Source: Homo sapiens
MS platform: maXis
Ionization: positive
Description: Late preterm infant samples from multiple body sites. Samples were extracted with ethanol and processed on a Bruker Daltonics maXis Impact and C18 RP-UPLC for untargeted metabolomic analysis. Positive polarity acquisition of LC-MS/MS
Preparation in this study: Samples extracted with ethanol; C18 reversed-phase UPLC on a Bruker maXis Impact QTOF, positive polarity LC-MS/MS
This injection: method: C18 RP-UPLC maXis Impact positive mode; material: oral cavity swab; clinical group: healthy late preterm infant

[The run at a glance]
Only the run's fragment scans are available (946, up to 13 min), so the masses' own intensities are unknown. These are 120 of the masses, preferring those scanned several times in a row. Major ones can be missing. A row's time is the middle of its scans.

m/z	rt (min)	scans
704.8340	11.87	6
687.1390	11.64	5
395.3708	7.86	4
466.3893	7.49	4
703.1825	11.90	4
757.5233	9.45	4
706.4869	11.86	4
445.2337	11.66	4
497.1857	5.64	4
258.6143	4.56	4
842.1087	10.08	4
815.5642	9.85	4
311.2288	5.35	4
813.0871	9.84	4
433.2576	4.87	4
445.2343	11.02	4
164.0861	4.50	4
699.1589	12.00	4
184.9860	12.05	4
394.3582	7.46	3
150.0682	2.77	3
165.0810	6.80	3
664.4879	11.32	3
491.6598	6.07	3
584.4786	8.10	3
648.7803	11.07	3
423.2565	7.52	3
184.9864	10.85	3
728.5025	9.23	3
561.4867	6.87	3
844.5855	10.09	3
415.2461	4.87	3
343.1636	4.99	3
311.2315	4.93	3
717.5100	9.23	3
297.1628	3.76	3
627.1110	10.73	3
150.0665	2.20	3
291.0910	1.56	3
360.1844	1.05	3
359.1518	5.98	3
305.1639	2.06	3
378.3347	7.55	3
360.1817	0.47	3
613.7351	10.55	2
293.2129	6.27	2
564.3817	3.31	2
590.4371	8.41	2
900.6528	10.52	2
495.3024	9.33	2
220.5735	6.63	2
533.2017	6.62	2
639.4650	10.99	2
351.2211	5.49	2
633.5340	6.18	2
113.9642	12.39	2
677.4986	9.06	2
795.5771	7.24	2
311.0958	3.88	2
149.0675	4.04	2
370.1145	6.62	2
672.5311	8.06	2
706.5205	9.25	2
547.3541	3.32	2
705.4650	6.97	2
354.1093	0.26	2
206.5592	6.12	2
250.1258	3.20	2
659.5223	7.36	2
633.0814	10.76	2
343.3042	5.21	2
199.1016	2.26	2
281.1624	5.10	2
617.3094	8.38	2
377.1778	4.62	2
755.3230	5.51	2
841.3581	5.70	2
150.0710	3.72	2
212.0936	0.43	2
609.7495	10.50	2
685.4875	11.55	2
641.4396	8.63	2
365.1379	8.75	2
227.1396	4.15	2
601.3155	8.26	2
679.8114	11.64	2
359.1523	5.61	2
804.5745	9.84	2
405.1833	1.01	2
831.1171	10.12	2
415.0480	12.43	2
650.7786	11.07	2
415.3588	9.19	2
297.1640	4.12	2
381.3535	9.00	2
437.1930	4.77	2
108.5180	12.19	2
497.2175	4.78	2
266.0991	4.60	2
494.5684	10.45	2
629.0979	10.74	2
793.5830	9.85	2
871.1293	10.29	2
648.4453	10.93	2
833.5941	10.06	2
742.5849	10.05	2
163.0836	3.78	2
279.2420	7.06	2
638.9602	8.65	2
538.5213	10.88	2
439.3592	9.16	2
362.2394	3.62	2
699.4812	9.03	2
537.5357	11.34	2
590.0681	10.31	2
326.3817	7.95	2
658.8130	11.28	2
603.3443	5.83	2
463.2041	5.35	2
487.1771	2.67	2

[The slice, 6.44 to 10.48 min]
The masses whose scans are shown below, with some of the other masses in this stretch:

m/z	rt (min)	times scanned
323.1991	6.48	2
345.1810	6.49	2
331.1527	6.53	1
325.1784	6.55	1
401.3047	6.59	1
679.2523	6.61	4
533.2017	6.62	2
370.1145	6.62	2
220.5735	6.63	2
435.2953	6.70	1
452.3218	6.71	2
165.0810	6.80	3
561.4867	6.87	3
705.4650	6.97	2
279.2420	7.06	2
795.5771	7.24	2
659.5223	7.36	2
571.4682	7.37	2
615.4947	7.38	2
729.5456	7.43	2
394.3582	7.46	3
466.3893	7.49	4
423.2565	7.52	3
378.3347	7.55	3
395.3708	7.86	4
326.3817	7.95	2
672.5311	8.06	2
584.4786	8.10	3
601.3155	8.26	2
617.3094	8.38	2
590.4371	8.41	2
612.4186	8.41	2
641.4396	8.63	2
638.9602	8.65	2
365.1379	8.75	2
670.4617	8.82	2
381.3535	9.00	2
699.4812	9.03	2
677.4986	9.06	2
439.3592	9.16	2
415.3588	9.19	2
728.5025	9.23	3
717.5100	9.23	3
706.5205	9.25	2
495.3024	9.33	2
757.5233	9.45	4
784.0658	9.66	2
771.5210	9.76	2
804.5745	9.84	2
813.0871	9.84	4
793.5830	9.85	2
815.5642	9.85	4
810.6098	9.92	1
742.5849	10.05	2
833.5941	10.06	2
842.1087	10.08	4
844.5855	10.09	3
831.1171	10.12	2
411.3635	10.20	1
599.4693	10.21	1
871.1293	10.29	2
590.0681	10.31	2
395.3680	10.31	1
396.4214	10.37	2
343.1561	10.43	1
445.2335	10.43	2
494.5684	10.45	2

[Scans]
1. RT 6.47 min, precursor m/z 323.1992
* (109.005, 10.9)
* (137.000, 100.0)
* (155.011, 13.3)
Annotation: Likely butyl 3-dibutoxyphosphorylpropanoate, CCCCOC(=O)CCP(=O)(OCCCC)OCCCC (C15H31O5P, [M+H]+). Class: Organic phosphonic acids and derivatives.
Annotated peaks: 109.005: C2H6O3P+ | 137.000: C3H6O4P+ | 155.011: C3H8O5P+
Possible structures for C15H31O5P [M+H]+ (probability): butyl 3-dibutoxyphosphorylpropanoate, CCCCOC(=O)CCP(=O)(OCCCC)OCCCC, p=72% | other, p=28%

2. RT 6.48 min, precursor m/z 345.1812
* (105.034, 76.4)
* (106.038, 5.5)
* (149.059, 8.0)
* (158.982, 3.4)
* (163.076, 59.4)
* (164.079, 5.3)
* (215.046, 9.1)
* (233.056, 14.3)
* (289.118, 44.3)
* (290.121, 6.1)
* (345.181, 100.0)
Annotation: Appears at about the same time as scan 1, and together they fit one molecule, C15H31O5P, as [M+H]+ there and [M+Na]+ here. So this ion is probably C15H31NaO5P+.
Annotated peaks: 105.034: C7H5O+ | 158.982: C3H5NaO4P+ | 163.076: C10H11O2+ | 215.046: C7H13NaO4P+ | 233.056: C7H15NaO5P+ | 289.118: C11H23NaO5P+ (C4H8 lost) | 345.181: C15H31NaO5P+ precursor
Possible structures for C15H31O5P [M+Na]+ (probability): butyl 3-dibutoxyphosphorylpropanoate, CCCCOC(=O)CCP(=O)(OCCCC)OCCCC, p=33% | butyl 2-dibutoxyphosphorylpropanoate, CCCCOC(=O)C(C)P(=O)(OCCCC)OCCCC, p=5% | other, p=62%

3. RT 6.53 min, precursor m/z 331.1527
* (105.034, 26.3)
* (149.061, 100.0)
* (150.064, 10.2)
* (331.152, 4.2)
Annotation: Tentative composition C19H23O5+. The call may need more than this one scan.
Annotated peaks: 105.034: C7H5O+ | 149.061: C9H9O2+ | 331.152: C19H23O5+ precursor

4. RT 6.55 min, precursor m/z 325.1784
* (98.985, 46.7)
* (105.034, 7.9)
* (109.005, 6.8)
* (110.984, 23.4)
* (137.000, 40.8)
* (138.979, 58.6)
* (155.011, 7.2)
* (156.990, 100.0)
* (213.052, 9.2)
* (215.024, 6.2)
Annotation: Likely formula C14H29O6P ([M+H]+, ion C14H30O6P+).
Annotated peaks: 98.985: H4O4P+ | 105.034: C7H5O+ | 109.005: C2H6O3P+ | 110.984: CH4O4P+ | 137.000: C3H6O4P+ | 138.979: C2H4O5P+ | 155.011: C3H8O5P+ | 156.990: C2H6O6P+ | 213.052: C6H14O6P+
Possible structures for C14H29O6P [M+H]+ (probability): CCCCOC(=O)COP(=O)(OCCCC)OCCCC (in silico), p=10% | other, p=90%

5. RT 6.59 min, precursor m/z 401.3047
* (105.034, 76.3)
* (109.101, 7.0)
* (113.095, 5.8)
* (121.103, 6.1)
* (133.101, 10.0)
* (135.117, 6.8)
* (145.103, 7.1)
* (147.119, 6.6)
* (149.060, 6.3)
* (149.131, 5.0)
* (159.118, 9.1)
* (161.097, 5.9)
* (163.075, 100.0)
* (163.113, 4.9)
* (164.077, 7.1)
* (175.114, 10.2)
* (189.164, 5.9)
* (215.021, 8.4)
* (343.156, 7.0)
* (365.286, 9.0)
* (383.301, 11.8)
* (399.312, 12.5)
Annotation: Tentative composition C26H41O3+. This scan alone may not settle the call.
Annotated peaks: 105.034: C7H5O+ | 109.101: C8H13+ | 113.095: C7H13O+ | 121.103: C9H13+ | 133.101: C10H13+ | 135.117: C10H15+ | 145.103: C11H13+ | 147.119: C11H15+ | 149.060: C9H9O2+ | 149.131: C11H17+ | 159.118: C12H15+ | 161.097: C11H13O+ | 163.075: C10H11O2+ | 163.113: C11H15O+ | 175.114: C12H15O+ | 189.164: C14H21+ | 365.286: C26H37O+ (2 H2O lost) | 383.301: C26H39O2+ (H2O lost)
Possible structures (probability): Inecalcitol, CC(CC#CC(C)(C)O)C1CCC2C(=CC=C3CC(O)CC(O)C3)CCCC21C as [M+H]+, p=18% | CCC1C(O)C2C(CCC3(C)C2CC(O)C3C(C)CCC(=O)O)C2(C)CCC(O)CC12 as [M+H-2H2O]+, p=5% | C=C1C(=CC=CC2CCC(C)(C(C)CC#CC(C)(C)O)C2(C)C)CC(O)CC1O as [M+H]+, p=3% | other, p=74%

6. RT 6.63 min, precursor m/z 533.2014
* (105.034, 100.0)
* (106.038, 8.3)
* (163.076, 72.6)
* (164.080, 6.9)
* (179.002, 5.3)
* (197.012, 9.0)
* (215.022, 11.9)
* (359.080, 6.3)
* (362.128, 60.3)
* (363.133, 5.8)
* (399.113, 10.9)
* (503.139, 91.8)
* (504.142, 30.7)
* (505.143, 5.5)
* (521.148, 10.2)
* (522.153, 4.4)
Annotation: Tentative composition C26H26FN8O4+. The call may need more than this one scan.
Possible structures for C26H25FN8O4 [M+H]+ (probability): C#CCN(Cc1cc2c(=O)[nH]c(C)nc2cc1C)c1ccc(C(=O)NC(CCc2nn[nH]n2)C(=O)O)c(F)c1, p=50% | other, p=50%

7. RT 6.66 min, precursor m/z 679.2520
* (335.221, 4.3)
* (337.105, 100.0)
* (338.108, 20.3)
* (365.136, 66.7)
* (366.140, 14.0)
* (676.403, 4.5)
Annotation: Formula candidates: C40H39O10+, score 0.15. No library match.

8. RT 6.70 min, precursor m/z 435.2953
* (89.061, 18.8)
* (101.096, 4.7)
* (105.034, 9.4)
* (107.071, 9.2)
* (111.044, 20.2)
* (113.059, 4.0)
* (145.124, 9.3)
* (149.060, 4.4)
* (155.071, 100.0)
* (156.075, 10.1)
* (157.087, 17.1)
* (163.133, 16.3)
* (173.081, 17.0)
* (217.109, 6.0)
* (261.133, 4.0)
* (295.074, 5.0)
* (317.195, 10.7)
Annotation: Formula C22H42O8, ion [M+H]+. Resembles Bis[2-(2-butoxyethoxy)ethyl] hexandioate (CCCCOCCOCCOC(=O)CCCCC(=O)OCCOCCOCCCC) but not peak for peak; possibly an isomer.
Annotated peaks: 89.061: C4H9O2+ | 101.096: C6H13O+ | 107.071: C4H11O3+ | 111.044: C6H7O2+ | 113.059: C6H9O2+ | 145.124: C8H17O2+ | 155.071: C8H11O3+ | 157.087: C8H13O3+ | 163.133: C8H19O3+ | 173.081: C8H13O4+ | 217.109: C10H17O5+ | 261.133: C12H21O6+ | 317.195: C16H29O6+

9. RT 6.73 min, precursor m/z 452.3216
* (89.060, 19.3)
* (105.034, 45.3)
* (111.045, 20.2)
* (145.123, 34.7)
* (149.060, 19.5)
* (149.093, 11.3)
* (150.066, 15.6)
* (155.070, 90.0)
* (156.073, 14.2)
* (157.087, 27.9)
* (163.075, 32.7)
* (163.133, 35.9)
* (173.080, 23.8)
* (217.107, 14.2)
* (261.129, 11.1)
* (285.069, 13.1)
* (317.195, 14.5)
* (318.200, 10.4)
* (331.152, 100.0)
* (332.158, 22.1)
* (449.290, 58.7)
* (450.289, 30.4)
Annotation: Comes out with scan 8, and together they fit one molecule, C22H42O8, as [M+H]+ there and [M+NH4]+ here. So this ion is probably C22H46NO8+.
Annotated peaks: 89.060: C4H9O2+ | 105.034: C7H5O+ | 111.045: C6H7O2+ | 145.123: C8H17O2+ | 149.060: C9H9O2+ | 155.070: C8H11O3+ | 157.087: C8H13O3+ | 163.075: C10H11O2+ | 163.133: C8H19O3+ | 173.080: C8H13O4+ | 217.107: C10H17O5+

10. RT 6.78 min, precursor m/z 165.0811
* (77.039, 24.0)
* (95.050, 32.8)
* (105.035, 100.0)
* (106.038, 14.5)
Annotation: Tentative composition C10H11O2+. What was isolated is the M+2 isotope of that ion.

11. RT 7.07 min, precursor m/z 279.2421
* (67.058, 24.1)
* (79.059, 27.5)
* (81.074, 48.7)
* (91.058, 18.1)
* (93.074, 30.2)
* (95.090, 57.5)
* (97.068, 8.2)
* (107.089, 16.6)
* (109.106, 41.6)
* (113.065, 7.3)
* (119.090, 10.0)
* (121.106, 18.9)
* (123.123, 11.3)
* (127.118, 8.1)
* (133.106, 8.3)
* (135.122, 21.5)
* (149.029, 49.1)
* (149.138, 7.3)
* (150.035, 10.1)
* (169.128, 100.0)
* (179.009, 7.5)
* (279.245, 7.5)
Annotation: Formula: undetermined. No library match.

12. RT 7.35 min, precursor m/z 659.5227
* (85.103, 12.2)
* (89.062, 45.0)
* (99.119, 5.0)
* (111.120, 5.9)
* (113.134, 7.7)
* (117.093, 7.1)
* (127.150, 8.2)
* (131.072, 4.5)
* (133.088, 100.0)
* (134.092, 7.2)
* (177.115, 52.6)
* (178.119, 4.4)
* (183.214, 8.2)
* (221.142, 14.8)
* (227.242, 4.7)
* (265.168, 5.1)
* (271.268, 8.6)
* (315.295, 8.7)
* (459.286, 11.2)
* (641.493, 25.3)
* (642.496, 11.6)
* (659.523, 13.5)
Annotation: Tentative composition C39H72NaO6+. The call may need more than this one scan.
Annotated peaks: 85.103: C6H13+ | 99.119: C7H15+ | 113.134: C8H17+ | 117.093: C6H13O2+ | 127.150: C9H19+ | 131.072: C6H11O3+ | 265.168: C12H25O6+ | 659.523: C39H72NaO6+ precursor

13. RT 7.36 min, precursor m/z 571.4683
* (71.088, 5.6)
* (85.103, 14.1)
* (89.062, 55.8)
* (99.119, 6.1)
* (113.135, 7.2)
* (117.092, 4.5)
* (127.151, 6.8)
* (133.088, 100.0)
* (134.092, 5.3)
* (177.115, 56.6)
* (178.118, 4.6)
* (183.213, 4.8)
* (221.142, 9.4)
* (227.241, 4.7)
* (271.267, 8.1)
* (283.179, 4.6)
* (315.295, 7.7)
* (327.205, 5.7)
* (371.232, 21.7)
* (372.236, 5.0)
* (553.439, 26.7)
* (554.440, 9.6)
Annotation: Low-mass fragments fit 127.151 C9H19+, 113.135 C8H17+, 99.119 C7H15+, 89.062 C4H9O2+, 85.103 C6H13+. Formula: undetermined. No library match.

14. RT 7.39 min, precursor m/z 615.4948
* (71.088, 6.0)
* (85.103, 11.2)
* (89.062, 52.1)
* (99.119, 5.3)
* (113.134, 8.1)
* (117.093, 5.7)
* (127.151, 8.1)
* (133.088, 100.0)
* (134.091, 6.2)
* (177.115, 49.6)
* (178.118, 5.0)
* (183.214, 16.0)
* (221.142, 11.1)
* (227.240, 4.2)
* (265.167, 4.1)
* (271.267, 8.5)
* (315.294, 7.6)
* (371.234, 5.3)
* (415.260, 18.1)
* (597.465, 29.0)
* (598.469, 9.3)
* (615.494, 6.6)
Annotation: Formula candidates: C34H67N2O7+, score 0.70. Under C34H67N2O7+: assigned ions: 271.267 C17H35O2+, 265.167 C12H25O6+, 227.240 C15H31O+, 117.093 C6H13O2+, 113.134 C8H17+, 99.119 C7H15+, 85.103 C6H13+, 71.088 C5H11+. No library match.

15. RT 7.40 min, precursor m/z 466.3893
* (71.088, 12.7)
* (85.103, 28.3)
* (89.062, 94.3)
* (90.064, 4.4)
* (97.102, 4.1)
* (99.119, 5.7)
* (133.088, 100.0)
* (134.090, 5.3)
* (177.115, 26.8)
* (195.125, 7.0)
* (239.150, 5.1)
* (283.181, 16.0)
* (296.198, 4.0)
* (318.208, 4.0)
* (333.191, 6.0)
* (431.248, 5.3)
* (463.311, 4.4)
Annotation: Low-mass fragments fit 99.119 C7H15+, 89.062 C4H9O2+, 85.103 C6H13+. Formula: undetermined. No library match.

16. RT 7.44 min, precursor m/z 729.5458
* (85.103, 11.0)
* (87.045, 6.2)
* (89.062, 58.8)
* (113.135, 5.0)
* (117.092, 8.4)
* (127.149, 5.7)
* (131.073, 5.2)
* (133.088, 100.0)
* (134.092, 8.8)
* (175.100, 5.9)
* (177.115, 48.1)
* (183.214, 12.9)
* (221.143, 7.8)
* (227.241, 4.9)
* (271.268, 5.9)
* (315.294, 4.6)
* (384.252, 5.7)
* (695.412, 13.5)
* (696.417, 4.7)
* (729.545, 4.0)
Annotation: Tentative composition C37H77O13+. This ion alone may not settle the call.
Annotated peaks: 85.103: C6H13+ | 87.045: C4H7O2+ | 89.062: C4H9O2+ | 113.135: C8H17+ | 117.092: C6H13O2+ | 127.149: C9H19+ | 131.073: C6H11O3+ | 133.088: C6H13O3+ | 315.294: C19H39O3+ | 729.545: C37H77O13+ precursor

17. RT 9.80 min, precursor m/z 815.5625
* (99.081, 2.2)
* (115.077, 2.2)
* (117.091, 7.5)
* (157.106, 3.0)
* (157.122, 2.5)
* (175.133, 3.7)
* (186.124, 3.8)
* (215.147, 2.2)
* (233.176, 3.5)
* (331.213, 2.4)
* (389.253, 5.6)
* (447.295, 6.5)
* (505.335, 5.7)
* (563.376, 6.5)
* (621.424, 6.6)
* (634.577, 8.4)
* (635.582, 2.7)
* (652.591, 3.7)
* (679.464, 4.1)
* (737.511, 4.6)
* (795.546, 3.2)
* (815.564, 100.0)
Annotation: Tentative composition C46H81NaO8P+. This ion alone may not settle the call.
Annotated peaks: 99.081: C6H11O+ | 115.077: C6H11O2+ | 117.091: C6H13O2+ | 157.122: C9H17O2+ | 175.133: C9H19O3+ | 233.176: C12H25O4+ | 621.424: C34H63NaO6P+ | 737.511: C40H75NaO8P+ (C6H6 lost) | 815.564: C46H81NaO8P+ precursor

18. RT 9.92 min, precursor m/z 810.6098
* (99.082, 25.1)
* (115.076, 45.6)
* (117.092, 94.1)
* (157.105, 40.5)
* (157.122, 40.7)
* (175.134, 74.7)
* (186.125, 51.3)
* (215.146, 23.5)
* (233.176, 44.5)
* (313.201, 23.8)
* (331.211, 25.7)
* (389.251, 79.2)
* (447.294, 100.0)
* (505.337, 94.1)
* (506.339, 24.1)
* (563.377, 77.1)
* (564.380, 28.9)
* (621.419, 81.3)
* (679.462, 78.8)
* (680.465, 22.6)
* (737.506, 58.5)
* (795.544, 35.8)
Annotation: The ion is C46H85NO8P+. This scan alone may not settle the call.
Annotated peaks: 99.082: C6H11O+ | 115.076: C6H11O2+ | 117.092: C6H13O2+ | 157.122: C9H17O2+ | 175.134: C9H19O3+ | 215.146: C15H19O+ | 233.176: C12H25O4+ | 313.201: C17H29O5+ | 505.337: C26H50O7P+ | 563.377: C29H56O8P+

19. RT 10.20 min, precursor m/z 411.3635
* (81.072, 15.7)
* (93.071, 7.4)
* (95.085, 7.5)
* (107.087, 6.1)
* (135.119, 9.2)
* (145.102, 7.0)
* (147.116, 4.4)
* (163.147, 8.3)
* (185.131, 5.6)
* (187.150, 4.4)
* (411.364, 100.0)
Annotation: Tentative composition C29H47O+. Possibly formed in the source.
Annotated peaks: 81.072: C6H9+ | 93.071: C7H9+ | 95.085: C7H11+ | 107.087: C8H11+ | 135.119: C10H15+ | 145.102: C11H13+ | 147.116: C11H15+ | 163.147: C12H19+ | 187.150: C14H19+ | 411.364: C29H47O+ precursor

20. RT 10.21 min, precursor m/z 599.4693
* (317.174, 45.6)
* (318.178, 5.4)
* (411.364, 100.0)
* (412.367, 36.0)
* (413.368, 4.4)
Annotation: Likely formula C38H62O5 ([M+H]+, ion C38H63O5+).
Annotated peaks: 317.174: C19H25O4+ | 411.364: C29H47O+
Possible structures for C38H62O5 [M+H]+ (probability): CCC(CCC(C)C1CCC2C3C(=O)C=C4CC(OC(=O)CCCCCCCC(=O)O)CCC4(C)C3CCC12C)C(C)C (in silico), p=15% | other, p=85%

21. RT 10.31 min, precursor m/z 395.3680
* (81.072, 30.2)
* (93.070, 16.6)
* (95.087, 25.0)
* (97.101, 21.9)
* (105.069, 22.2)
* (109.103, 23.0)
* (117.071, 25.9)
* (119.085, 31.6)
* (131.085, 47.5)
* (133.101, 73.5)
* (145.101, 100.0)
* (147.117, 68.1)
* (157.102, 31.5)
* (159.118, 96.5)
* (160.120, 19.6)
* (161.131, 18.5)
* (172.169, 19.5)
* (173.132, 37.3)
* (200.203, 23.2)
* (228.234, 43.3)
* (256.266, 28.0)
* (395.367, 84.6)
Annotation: Likely formula C29H50O2 ([M+H-2H2O]+, ion C29H47+). Class: Steroids and steroid derivatives.
Annotated peaks: 81.072: C6H9+ | 93.070: C7H9+ | 95.087: C7H11+ | 97.101: C7H13+ | 105.069: C8H9+ | 109.103: C8H13+ | 117.071: C9H9+ | 119.085: C9H11+ | 131.085: C10H11+ | 133.101: C10H13+ | 145.101: C11H13+ | 147.117: C11H15+ | 157.102: C12H13+ | 159.118: C12H15+ | 173.132: C13H17+ | 395.367: C29H47+ precursor

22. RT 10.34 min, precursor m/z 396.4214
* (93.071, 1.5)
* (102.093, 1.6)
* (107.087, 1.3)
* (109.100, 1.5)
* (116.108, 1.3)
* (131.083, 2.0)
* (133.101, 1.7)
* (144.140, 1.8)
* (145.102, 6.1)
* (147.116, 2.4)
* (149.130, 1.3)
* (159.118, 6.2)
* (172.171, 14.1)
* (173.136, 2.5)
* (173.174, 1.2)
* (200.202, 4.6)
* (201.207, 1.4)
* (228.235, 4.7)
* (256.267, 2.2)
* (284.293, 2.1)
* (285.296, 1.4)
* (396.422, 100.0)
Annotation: Tentative composition C26H54NO+.
Annotated peaks: 93.071: C7H9+ | 102.093: C5H12NO+ | 107.087: C8H11+ | 116.108: C6H14NO+ | 144.140: C8H18NO+ | 172.171: C10H22NO+ | 200.202: C12H26NO+ | 228.235: C14H30NO+ | 256.267: C16H34NO+ | 284.293: C18H38NO+ | 396.422: C26H54NO+ precursor
Possible structures for C26H53NO [M+H]+ (probability): N-tetradecyldodecanamide, CCCCCCCCCCCCCCNC(=O)CCCCCCCCCCC, p=6% | N-hexadecyldecanamide, CCCCCCCCCCCCCCCCNC(=O)CCCCCCCCC, p=5% | N-dodecyltetradecanamide, CCCCCCCCCCCCCC(=O)NCCCCCCCCCCCC, p=3% | other, p=86%

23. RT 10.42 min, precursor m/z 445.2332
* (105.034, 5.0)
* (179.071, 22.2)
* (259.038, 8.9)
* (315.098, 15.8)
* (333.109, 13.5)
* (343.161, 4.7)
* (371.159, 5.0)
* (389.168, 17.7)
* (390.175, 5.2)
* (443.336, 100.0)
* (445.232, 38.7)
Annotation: Tentative composition C20H39NaO7P+.

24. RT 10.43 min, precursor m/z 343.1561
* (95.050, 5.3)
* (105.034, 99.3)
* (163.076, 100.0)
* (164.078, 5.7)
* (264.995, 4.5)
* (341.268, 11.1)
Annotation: [M+H]+ of C20H22O5; best candidate, uncertain: Di(propylene glycol) dibenzoate, CC(COCC(C)OC(=O)c1ccccc1)OC(=O)c1ccccc1. Class: Benzene and substituted derivatives.
Annotated peaks: 95.050: C6H7O+ | 105.034: C7H5O+ | 163.076: C10H11O2+
Possible structures for C20H22O5 [M+H]+ (probability): Di(propylene glycol) dibenzoate, CC(COCC(C)OC(=O)c1ccccc1)OC(=O)c1ccccc1, p=60% | 2-(2-benzoyloxypropoxy)propyl benzoate, CC(COC(=O)c1ccccc1)OCC(C)OC(=O)c1ccccc1, p=11% | 3-(3-benzoyloxypropoxy)propyl benzoate, O=C(OCCCOCCCOC(=O)c1ccccc1)c1ccccc1, p=10% | 2-(1-benzoyloxypropan-2-yloxy)propyl benzoate, CC(COC(=O)c1ccccc1)OC(C)COC(=O)c1ccccc1, p=9% | other, p=10%

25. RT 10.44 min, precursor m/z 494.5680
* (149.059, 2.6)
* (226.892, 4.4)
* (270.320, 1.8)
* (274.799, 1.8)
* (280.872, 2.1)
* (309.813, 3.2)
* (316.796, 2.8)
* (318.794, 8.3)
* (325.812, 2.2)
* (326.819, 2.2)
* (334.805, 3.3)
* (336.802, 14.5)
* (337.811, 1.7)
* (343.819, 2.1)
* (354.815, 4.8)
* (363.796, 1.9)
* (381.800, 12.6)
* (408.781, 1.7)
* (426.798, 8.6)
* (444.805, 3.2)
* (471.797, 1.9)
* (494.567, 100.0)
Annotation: Reads as inorganic or metal-containing ion.

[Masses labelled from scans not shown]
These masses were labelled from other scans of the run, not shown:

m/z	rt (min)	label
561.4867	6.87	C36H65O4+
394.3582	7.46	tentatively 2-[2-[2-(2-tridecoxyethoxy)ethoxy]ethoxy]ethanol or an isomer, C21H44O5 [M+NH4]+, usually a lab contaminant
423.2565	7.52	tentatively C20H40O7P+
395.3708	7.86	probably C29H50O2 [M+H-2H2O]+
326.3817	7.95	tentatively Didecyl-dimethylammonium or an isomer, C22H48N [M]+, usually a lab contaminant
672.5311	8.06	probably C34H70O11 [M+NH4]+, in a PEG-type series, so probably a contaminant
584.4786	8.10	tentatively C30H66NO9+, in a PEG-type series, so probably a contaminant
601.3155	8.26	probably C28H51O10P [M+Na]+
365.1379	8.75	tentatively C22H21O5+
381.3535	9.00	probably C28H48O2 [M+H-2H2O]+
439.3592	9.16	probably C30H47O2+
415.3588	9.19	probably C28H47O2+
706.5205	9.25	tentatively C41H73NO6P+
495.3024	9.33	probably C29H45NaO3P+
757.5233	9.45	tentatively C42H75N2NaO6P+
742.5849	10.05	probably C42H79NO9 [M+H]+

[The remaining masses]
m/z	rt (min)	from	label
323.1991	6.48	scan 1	likely butyl 3-dibutoxyphosphorylpropanoate, C15H31O5P [M+H]+, usually a lab contaminant
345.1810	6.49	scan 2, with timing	probably [M+Na]+ of the molecule that gives 323.1991 (likely butyl 3-dibutoxyphosphorylpropanoate), usually a lab contaminant
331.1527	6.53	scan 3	tentatively C19H23O5+
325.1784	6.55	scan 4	probably C14H29O6P [M+H]+
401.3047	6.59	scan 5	tentatively C26H41O3+
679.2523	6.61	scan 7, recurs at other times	unknown (perhaps background, or a peak's tail)
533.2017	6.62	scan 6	tentatively C26H26FN8O4+
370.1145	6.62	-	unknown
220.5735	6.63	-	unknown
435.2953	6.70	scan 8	tentatively Bis[2-(2-butoxyethoxy)ethyl] hexandioate or an isomer, C22H42O8 [M+H]+, usually a lab contaminant
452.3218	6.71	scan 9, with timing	probably [M+NH4]+ of the molecule that gives 435.2953 (tentatively Bis[2-(2-butoxyethoxy)ethyl] hexandioate or an isomer), usually a lab contaminant
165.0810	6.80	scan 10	perhaps an isotope peak of C10H11O2+
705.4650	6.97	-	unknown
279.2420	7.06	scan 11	unknown
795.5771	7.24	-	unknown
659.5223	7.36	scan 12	tentatively C39H72NaO6+
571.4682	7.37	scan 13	unknown
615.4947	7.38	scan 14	unknown
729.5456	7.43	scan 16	tentatively C37H77O13+
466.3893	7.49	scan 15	unknown
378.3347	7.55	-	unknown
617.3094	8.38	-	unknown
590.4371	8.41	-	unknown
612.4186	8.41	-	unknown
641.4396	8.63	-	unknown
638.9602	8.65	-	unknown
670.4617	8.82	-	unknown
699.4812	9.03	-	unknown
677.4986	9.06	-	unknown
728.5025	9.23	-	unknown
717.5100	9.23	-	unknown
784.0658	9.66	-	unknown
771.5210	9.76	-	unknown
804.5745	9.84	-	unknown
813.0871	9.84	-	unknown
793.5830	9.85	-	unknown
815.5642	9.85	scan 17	tentatively C46H81NaO8P+
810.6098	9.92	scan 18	probably C46H85NO8P+
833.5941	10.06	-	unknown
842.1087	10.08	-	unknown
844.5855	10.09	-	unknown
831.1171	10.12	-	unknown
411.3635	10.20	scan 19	tentatively C29H47O+
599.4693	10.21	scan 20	probably C38H62O5 [M+H]+
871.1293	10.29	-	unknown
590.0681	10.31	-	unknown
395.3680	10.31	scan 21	probably C29H50O2 [M+H-2H2O]+
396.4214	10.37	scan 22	tentatively C26H54NO+
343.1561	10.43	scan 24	tentatively Di(propylene glycol) dibenzoate, C20H22O5 [M+H]+, usually a lab contaminant
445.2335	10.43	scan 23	tentatively C20H39NaO7P+
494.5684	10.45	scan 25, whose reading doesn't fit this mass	unknown

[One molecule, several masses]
- At 6.48 min, 2 masses probably come from one molecule, likely butyl 3-dibutoxyphosphorylpropanoate (C15H31O5P), usually a lab contaminant: 323.1991 [M+H]+ and 345.1810 [M+Na]+.
- At 6.70 min, 2 masses probably come from one molecule, tentatively Bis[2-(2-butoxyethoxy)ethyl] hexandioate or an isomer (C22H42O8), usually a lab contaminant: 435.2953 [M+H]+ and 452.3218 [M+NH4]+.